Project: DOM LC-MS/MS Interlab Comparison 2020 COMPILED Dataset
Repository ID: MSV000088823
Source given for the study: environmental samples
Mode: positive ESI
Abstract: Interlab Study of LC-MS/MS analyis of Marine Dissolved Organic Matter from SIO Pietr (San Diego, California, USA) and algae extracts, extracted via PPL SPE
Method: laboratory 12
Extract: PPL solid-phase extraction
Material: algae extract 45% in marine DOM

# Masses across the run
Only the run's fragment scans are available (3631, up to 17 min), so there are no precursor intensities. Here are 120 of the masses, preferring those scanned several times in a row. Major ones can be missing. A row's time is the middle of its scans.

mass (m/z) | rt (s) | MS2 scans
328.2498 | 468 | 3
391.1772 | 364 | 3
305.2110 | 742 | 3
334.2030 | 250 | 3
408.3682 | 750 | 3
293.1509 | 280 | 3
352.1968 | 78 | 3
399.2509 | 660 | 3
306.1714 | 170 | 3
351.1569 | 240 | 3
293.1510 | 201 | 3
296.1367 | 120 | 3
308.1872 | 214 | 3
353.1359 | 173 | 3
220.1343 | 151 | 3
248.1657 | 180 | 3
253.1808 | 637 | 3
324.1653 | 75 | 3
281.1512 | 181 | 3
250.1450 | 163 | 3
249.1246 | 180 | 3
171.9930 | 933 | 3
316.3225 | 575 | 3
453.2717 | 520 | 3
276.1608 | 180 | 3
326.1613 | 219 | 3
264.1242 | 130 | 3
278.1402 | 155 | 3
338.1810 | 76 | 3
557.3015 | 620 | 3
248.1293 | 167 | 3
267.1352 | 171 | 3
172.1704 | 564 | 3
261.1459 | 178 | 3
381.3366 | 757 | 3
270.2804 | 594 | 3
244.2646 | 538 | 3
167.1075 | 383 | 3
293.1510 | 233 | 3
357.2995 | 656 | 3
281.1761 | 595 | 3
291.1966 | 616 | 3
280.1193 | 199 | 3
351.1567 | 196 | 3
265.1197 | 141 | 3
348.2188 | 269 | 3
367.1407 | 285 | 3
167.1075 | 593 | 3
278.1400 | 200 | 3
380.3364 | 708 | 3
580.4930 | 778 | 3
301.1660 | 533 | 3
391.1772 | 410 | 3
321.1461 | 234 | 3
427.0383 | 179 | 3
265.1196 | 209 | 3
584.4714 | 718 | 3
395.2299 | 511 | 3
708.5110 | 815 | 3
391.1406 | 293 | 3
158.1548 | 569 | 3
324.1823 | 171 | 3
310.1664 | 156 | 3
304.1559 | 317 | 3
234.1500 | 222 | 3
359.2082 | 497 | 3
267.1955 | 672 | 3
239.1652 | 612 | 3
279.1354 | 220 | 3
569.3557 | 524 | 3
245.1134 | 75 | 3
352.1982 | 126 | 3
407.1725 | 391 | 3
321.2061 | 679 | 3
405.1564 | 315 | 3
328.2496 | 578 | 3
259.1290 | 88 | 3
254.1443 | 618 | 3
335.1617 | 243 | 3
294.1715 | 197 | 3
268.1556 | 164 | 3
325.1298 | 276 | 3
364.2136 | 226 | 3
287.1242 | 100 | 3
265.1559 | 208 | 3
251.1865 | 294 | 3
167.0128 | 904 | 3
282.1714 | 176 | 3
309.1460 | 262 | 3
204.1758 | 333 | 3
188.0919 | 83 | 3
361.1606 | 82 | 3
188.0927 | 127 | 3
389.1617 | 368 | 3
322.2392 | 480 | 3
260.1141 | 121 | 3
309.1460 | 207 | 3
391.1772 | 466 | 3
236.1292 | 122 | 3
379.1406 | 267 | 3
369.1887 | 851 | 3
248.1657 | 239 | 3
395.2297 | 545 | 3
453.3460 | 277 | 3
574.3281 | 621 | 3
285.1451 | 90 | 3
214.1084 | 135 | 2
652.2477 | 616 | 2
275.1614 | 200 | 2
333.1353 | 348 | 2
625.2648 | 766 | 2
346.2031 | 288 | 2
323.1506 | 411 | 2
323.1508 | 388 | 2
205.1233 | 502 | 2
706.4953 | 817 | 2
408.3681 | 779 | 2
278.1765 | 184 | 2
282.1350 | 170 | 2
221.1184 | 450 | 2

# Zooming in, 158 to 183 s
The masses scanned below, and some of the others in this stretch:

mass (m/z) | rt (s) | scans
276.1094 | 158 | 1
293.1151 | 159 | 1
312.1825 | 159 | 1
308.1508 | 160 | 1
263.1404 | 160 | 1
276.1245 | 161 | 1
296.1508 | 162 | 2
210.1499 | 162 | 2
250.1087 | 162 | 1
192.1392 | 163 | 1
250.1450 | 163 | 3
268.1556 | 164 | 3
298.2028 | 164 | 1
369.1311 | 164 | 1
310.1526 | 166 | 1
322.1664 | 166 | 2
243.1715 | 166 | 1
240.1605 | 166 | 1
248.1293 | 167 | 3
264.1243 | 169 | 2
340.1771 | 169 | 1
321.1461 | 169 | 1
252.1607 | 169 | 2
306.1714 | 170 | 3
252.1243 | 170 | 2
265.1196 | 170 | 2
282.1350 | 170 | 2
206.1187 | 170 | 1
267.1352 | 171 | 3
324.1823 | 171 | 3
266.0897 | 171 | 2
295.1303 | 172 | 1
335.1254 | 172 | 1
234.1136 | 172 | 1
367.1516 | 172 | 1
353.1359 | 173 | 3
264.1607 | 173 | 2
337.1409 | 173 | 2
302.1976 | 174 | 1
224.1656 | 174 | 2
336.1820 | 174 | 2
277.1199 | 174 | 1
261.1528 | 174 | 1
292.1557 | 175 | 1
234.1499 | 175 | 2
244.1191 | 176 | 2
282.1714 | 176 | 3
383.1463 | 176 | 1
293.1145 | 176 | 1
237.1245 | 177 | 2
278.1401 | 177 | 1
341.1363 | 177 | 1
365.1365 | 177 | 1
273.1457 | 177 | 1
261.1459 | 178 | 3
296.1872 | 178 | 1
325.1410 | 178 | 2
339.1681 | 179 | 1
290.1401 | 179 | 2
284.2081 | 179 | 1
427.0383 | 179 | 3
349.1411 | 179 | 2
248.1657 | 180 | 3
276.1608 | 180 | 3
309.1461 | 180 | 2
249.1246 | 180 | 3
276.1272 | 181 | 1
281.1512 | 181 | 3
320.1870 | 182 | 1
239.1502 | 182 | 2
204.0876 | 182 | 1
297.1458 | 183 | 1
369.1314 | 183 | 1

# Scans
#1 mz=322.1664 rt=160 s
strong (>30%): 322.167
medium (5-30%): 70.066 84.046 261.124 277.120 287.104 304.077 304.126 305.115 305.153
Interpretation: Tentative composition C17H24NO5+. This scan alone may not settle the call.

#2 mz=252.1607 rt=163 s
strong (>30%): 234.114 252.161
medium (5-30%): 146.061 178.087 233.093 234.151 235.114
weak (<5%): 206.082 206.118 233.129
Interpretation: Tentative composition C14H22NO3+.

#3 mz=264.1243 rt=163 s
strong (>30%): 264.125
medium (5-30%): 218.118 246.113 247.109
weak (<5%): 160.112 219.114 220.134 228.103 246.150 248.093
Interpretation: Ion C14H18NO4+, likely [M+H]+ of C14H17NO4; structure open.
Peak assignments:
  m/z 218.118 C13H16NO2+
  m/z 220.134 C13H18NO2+
  m/z 228.103 C14H14NO2+
  m/z 246.113 C14H16NO3+
  m/z 248.093 C13H14NO4+
  m/z 264.125 C14H18NO4+ (precursor)

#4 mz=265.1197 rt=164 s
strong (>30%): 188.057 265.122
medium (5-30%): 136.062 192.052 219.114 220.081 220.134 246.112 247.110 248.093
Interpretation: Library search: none. No formula scored well. Mass differences fit NH3 to 248.093, H2O to 247.110, CH2O2 to 219.114. Low-mass fragments fit 136.062 C5H6N5+.

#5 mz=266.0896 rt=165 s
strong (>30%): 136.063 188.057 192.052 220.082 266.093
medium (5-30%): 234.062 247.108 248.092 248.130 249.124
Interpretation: Ion C10H12N5O4+, likely [M+H]+ of C10H11N5O4; structure open.

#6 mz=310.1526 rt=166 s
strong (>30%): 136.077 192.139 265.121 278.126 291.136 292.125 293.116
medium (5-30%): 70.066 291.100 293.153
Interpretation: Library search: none. No formula scored well. Mass differences fit CH4O to 278.126. Low-mass fragments fit 136.077 C8H10NO+, 70.066 C4H8N+.

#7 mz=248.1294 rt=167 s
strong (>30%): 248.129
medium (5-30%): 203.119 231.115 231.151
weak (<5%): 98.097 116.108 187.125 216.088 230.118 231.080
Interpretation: Tentative composition C14H18NO3+.
Peak assignments:
  m/z 98.097 C6H12N+
  m/z 116.108 C6H14NO+
  m/z 230.118 C14H16NO2+
  m/z 248.129 C14H18NO3+ (precursor)

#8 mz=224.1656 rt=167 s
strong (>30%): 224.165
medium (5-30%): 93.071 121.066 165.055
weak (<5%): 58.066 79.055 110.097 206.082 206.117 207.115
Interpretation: Tentative composition C13H22NO2+.
Peak assignments:
  m/z 58.066 C3H8N+
  m/z 79.055 C6H7+
  m/z 93.071 C7H9+
  m/z 110.097 C7H12N+
  m/z 121.066 C8H9O+
  m/z 224.165 C13H22NO2+ (precursor)

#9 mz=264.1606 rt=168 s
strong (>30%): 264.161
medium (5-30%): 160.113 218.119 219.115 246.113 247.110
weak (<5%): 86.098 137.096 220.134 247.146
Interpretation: Tentative composition C15H22NO3+.

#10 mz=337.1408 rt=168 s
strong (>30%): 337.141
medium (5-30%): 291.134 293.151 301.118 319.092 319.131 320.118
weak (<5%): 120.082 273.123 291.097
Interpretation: Ion C16H21N2O6+, likely [M+H]+ of C16H20N2O6; structure open.
Peak assignments:
  m/z 120.082 C8H10N+
  m/z 273.123 C12H19NO6+•
  m/z 291.134 C15H19N2O4+
  m/z 293.151 C15H21N2O4+
  m/z 319.131 C16H19N2O5+
  m/z 337.141 C16H21N2O6+ (precursor)

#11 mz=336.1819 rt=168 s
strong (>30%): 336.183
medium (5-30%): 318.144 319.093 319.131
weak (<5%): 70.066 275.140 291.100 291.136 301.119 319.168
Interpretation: Tentative composition C18H26NO5+. This scan alone may not settle the call.

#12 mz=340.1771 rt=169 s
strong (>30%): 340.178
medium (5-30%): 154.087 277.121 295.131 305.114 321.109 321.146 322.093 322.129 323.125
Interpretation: Tentative composition C17H26NO6+.

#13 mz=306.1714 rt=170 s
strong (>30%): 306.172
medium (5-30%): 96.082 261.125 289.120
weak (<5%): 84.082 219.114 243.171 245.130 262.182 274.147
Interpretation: Ion formula C17H24NO4+; adduct and structure open. This scan alone may not settle the call.

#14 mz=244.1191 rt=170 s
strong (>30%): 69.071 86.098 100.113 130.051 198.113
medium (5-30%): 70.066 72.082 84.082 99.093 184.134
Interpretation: Ion C11H18NO5+, likely [M+H]+ of C11H17NO5; structure open. Class: Carboxylic acids and derivatives.
Peak assignments:
  m/z 69.071 C5H9+
  m/z 70.066 C4H8N+
  m/z 72.082 C4H10N+
  m/z 84.082 C5H10N+
  m/z 86.098 C5H12N+
  m/z 100.113 C6H14N+
  m/z 130.051 C5H8NO3+
  m/z 198.113 C10H16NO3+

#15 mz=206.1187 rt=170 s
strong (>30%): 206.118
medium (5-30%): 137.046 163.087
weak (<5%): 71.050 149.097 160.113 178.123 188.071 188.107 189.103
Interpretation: Ion formula C12H16NO2+; adduct and structure open.

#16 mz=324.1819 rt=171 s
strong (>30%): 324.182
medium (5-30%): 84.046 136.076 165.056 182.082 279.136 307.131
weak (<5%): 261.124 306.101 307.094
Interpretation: Ion C17H26NO5+, likely [M+H]+ of C17H25NO5; structure open.

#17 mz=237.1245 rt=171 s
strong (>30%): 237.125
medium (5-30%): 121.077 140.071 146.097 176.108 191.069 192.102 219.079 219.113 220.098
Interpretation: Ion formula C12H17N2O3+; adduct and structure open.
Peak assignments:
  m/z 121.077 C7H9N2+
  m/z 140.071 C7H10NO2+
  m/z 146.097 C10H12N+
  m/z 176.108 C11H14NO+
  m/z 192.102 C11H14NO2+
  m/z 219.113 C12H15N2O2+
  m/z 220.098 C12H14NO3+
  m/z 237.125 C12H17N2O3+ (precursor)

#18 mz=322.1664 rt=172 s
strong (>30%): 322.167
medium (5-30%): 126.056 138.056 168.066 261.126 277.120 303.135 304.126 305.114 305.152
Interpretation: Tentative composition C17H24NO5+. This scan alone may not settle the call.
Peak assignments:
  m/z 126.056 C6H8NO2+
  m/z 138.056 C7H8NO2+
  m/z 168.066 C8H10NO3+
  m/z 322.167 C17H24NO5+ (precursor)

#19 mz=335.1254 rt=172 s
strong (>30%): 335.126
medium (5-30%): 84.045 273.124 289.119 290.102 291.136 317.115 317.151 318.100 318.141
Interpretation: Ion formula C16H19N2O6+; adduct and structure open.
Peak assignments:
  m/z 84.045 C4H6NO+
  m/z 273.124 C15H17N2O3+
  m/z 289.119 C15H17N2O4+
  m/z 291.136 C15H19N2O4+
  m/z 317.115 C16H17N2O5+
  m/z 318.100 C16H16NO6+
  m/z 335.126 C16H19N2O6+ (precursor)

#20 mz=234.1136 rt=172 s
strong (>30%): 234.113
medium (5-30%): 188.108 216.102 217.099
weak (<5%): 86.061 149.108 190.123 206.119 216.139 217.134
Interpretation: Ion formula C13H16NO3+; adduct and structure open.
Peak assignments:
  m/z 86.061 C4H8NO+
  m/z 188.108 C12H14NO+
  m/z 190.123 C12H16NO+
  m/z 206.119 C12H16NO2+
  m/z 216.102 C13H14NO2+
  m/z 234.113 C13H16NO3+ (precursor)

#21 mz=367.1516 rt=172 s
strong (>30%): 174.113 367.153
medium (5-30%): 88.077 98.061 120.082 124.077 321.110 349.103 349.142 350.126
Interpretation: Tentative composition C17H23N2O7+.
Peak assignments:
  m/z 88.077 C4H10NO+
  m/z 98.061 C5H8NO+
  m/z 120.082 C8H10N+
  m/z 124.077 C7H10NO+
  m/z 174.113 C8H16NO3+
  m/z 321.110 C15H17N2O6+
  m/z 349.142 C17H21N2O6+
  m/z 350.126 C17H20NO7+
  m/z 367.153 C17H23N2O7+ (precursor)

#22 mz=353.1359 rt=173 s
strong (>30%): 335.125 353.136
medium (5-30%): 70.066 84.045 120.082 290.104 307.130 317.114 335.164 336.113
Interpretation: Tentative composition C16H21N2O7+.
Peak assignments:
  m/z 70.066 C4H8N+
  m/z 84.045 C4H6NO+
  m/z 120.082 C8H10N+
  m/z 290.104 C15H16NO5+
  m/z 307.130 C15H19N2O5+
  m/z 335.125 C16H19N2O6+
  m/z 353.136 C16H21N2O7+ (precursor)

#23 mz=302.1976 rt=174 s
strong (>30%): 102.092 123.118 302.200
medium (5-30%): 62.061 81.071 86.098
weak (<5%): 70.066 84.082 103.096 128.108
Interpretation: [M+H]+ of C15H27NO5; best candidate, uncertain: CC1(C)CC(OC(=O)CCC(=O)O)CC(C)(C)N1CCO.
Peak assignments:
  m/z 62.061 C2H8NO+
  m/z 81.071 C6H9+
  m/z 84.082 C5H10N+
  m/z 86.098 C5H12N+
  m/z 102.092 C5H12NO+
  m/z 123.118 C9H15+
  m/z 128.108 C7H14NO+
  m/z 302.200 C15H28NO5+ (precursor)
Candidates for C15H27NO5 [M+H]+, with the chance of each:
  CC1(C)CC(OC(=O)CCC(=O)O)CC(C)(C)N1CCO (0.62)
  CC1(C)CC(O)CC(C)(C)N1CCOC(=O)CCC(=O)O (0.05)
  CCON1C(C)(C)CC(OC(=O)CCC(=O)O)CC1(C)C (0.04)
  CC(O)N1C(C)(C)CC(OC(=O)CCC(=O)O)CC1(C)C (0.03)
  something else (0.26)

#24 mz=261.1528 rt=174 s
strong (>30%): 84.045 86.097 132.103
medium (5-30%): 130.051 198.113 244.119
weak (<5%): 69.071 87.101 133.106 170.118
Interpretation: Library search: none. No formula scored well. Low-mass fragments fit 132.103 C6H14NO2+.

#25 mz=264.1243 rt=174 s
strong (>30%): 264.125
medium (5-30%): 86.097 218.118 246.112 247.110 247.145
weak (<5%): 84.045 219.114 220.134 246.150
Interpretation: Ion C14H18NO4+, likely [M+H]+ of C14H17NO4; structure open.
Peak assignments:
  m/z 84.045 C4H6NO+
  m/z 86.097 C5H12N+
  m/z 218.118 C13H16NO2+
  m/z 220.134 C13H18NO2+
  m/z 264.125 C14H18NO4+ (precursor)

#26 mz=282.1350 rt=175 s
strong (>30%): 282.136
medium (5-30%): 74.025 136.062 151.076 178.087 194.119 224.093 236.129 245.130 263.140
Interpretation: Ion C14H20NO5+, likely [M+H]+ of C14H19NO5; structure open.
Peak assignments:
  m/z 74.025 C2H4NO2+
  m/z 151.076 C9H11O2+
  m/z 178.087 C10H12NO2+
  m/z 194.119 C11H16NO2+
  m/z 224.093 C11H14NO4+
  m/z 236.129 C13H18NO3+
  m/z 282.136 C14H20NO5+ (precursor)

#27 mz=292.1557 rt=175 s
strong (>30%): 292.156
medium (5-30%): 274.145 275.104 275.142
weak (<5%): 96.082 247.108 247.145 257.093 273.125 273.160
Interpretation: Tentative composition C16H22NO4+.
Peak assignments:
  m/z 96.082 C6H10N+
  m/z 274.145 C16H20NO3+
  m/z 292.156 C16H22NO4+ (precursor)

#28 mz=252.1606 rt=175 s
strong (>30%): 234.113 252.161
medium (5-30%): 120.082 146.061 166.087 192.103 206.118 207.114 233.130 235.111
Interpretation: Tentative composition C14H22NO3+. This scan alone may not settle the call.

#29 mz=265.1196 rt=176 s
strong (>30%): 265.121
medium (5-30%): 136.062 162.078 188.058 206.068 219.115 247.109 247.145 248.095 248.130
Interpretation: Ion formula C13H17N2O4+; adduct and structure open.

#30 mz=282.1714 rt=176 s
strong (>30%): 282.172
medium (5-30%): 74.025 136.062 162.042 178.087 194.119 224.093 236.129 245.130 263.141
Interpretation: Tentative composition C15H24NO4+.

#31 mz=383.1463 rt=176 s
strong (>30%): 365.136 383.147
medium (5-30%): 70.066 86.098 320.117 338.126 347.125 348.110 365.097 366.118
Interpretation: Tentative composition C17H23N2O8+. This scan alone may not settle the call.
Peak assignments:
  m/z 70.066 C4H8N+
  m/z 86.098 C5H12N+
  m/z 338.126 C16H20NO7+
  m/z 347.125 C17H19N2O6+
  m/z 348.110 C17H18NO7+
  m/z 365.136 C17H21N2O7+
  m/z 383.147 C17H23N2O8+ (precursor)

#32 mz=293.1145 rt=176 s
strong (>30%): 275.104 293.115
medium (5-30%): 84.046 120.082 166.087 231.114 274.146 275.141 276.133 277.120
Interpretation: Ion formula C14H17N2O5+; adduct and structure open. Possibly formed in the source.
Peak assignments:
  m/z 84.046 C4H6NO+
  m/z 120.082 C8H10N+
  m/z 166.087 C9H12NO2+
  m/z 231.114 C13H15N2O2+
  m/z 275.104 C14H15N2O4+
  m/z 293.115 C14H17N2O5+ (precursor)

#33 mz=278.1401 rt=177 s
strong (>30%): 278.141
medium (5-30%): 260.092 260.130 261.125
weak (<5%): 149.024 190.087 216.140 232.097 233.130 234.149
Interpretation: Ion C15H20NO4+, likely [M+H]+ of C15H19NO4; structure open.

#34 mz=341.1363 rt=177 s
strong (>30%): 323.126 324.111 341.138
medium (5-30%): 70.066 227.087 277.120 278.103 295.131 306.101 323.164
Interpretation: Ion formula C15H21N2O7+; adduct and structure open.
Peak assignments:
  m/z 70.066 C4H8N+
  m/z 277.120 C14H17N2O4+
  m/z 278.103 C14H16NO5+
  m/z 295.131 C14H19N2O5+
  m/z 306.101 C15H16NO6+
  m/z 323.126 C15H19N2O6+
  m/z 341.138 C15H21N2O7+ (precursor)

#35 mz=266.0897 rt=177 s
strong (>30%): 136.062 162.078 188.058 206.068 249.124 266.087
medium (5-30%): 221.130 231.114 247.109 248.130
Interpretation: Ion C10H12N5O4+, likely [M+H]+ of C10H11N5O4; structure open. Class: Carboxylic acids and derivatives. This scan alone may not settle the call.
Peak assignments:
  m/z 136.062 C5H6N5+
  m/z 162.078 C7H8N5+
  m/z 188.058 C8H6N5O+
  m/z 206.068 C8H8N5O2+
  m/z 266.087 C10H12N5O4+ (precursor)

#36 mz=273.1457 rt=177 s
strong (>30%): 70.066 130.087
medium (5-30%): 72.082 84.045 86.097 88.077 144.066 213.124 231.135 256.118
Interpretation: Ion C12H21N2O5+, likely [M+H]+ of C12H20N2O5; structure open. Class: Carboxylic acids and derivatives.
Peak assignments:
  m/z 70.066 C4H8N+
  m/z 72.082 C4H10N+
  m/z 84.045 C4H6NO+
  m/z 86.097 C5H12N+
  m/z 88.077 C4H10NO+
  m/z 130.087 C6H12NO2+
  m/z 144.066 C6H10NO3+
  m/z 213.124 C10H17N2O3+
  m/z 231.135 C10H19N2O4+
Candidates for C12H20N2O5 [M+H]+, with the chance of each:
  COC(=O)C(N)CCC(=O)N1CCCC1C(=O)OC (in silico) (0.17)
  something else (0.83)

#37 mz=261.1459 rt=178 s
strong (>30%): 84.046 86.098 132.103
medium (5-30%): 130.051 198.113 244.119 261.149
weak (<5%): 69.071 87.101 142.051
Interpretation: Neutral formula C11H20N2O5 ([M+H]+); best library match gamma-Glutamylleucine, SMILES CC(C)CC(NC(=O)CCC(N)C(=O)O)C(=O)O. Stereochemistry is not determined. Compound class: Carboxylic acids and derivatives.
Peak assignments:
  m/z 84.046 C4H6NO+
  m/z 86.098 C5H12N+
  m/z 130.051 C5H8NO3+
  m/z 132.103 C6H14NO2+
  m/z 142.051 C6H8NO3+
  m/z 198.113 C10H16NO3+
  m/z 244.119 C11H18NO5+
  m/z 261.149 C11H21N2O5+ (precursor)

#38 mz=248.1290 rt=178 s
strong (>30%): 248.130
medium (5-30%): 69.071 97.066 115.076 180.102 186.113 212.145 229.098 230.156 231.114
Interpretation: Tentative composition C14H18NO3+.

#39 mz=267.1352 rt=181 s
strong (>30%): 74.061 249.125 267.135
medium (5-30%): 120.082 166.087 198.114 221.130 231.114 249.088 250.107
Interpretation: Ion formula C13H19N2O4+; adduct and structure open. Class: Carboxylic acids and derivatives.
Peak assignments:
  m/z 74.061 C3H8NO+
  m/z 120.082 C8H10N+
  m/z 166.087 C9H12NO2+
  m/z 198.114 C10H16NO3+
  m/z 221.130 C12H17N2O2+
  m/z 231.114 C13H15N2O2+
  m/z 249.125 C13H17N2O3+
  m/z 267.135 C13H19N2O4+ (precursor)

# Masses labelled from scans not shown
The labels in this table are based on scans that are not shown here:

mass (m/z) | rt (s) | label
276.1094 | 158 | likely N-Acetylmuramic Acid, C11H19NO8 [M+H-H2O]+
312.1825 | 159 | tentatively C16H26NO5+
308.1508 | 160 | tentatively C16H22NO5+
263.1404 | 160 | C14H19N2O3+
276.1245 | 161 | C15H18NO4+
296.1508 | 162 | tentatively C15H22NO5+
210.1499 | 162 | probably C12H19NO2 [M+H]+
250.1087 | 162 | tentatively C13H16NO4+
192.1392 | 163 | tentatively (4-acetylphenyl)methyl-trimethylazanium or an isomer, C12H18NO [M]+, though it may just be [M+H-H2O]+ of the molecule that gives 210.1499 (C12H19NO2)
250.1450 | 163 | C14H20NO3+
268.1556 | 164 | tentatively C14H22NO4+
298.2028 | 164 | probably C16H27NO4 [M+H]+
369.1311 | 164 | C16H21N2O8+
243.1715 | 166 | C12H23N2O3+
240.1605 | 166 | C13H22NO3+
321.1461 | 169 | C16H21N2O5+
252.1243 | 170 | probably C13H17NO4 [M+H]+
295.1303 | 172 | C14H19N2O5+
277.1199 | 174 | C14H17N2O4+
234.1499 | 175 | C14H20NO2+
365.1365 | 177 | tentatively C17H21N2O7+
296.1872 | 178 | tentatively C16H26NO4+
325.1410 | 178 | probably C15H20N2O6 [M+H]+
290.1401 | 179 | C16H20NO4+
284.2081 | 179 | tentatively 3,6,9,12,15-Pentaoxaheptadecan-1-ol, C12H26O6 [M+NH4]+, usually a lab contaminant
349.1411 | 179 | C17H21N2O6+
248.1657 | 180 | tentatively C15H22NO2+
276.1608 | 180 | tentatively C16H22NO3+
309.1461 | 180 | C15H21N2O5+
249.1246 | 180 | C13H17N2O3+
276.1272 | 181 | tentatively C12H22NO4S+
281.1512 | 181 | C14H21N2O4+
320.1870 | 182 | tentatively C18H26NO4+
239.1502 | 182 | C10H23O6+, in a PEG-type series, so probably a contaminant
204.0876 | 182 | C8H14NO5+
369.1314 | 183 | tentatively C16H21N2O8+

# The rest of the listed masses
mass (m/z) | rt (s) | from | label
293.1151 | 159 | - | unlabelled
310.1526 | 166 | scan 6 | unlabelled
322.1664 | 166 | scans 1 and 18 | tentatively C17H24NO5+
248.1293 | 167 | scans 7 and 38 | tentatively C14H18NO3+
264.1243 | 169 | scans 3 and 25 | probably C14H17NO4 [M+H]+
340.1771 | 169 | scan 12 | tentatively C17H26NO6+
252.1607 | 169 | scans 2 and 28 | tentatively C14H22NO3+
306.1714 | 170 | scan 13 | probably C17H24NO4+
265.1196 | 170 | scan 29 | probably C13H17N2O4+
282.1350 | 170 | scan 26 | probably C14H19NO5 [M+H]+
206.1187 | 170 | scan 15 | probably C12H16NO2+
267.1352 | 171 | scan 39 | C13H19N2O4+
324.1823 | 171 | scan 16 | probably C17H25NO5 [M+H]+
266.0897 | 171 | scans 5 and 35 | probably C10H11N5O4 [M+H]+
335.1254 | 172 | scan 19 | C16H19N2O6+
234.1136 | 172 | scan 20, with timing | probably [M+H-H2O]+ of the molecule that gives 252.1243 (C13H17NO4)
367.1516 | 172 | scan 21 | tentatively C17H23N2O7+
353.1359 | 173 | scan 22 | tentatively C16H21N2O7+
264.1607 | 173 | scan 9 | tentatively C15H22NO3+
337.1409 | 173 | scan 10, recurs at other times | probably C16H20N2O6 [M+H]+ (perhaps background, or a peak's tail)
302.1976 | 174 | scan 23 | tentatively CC1(C)CC(OC(=O)CCC(=O)O)CC(C)(C)N1CCO, C15H27NO5 [M+H]+, usually a lab contaminant
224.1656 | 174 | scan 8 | tentatively C13H22NO2+
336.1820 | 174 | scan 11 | tentatively C18H26NO5+
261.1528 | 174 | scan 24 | unlabelled
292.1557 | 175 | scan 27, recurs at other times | tentatively C16H22NO4+ (perhaps background, or a peak's tail)
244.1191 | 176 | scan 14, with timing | probably [M+H-NH3]+ of the molecule that gives 261.1459 (putatively gamma-Glutamylleucine or an isomer)
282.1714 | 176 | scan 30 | tentatively C15H24NO4+
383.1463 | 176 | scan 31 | tentatively C17H23N2O8+
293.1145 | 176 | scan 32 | C14H17N2O5+
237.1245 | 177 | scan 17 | C12H17N2O3+
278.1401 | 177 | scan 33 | probably C15H19NO4 [M+H]+
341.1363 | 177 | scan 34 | C15H21N2O7+
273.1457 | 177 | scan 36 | probably C12H20N2O5 [M+H]+
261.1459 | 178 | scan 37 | putatively gamma-Glutamylleucine or an isomer, C11H20N2O5 [M+H]+
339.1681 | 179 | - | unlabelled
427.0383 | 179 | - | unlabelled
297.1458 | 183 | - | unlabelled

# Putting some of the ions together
- At 170 s, 2 masses probably come from one molecule, C13H17NO4: 252.1243 [M+H]+ and 234.1136 [M+H-H2O]+.
- At 178 s, 2 masses probably come from one molecule, putatively gamma-Glutamylleucine or an isomer (C11H20N2O5): 261.1459 [M+H]+ and 244.1191 [M+H-NH3]+.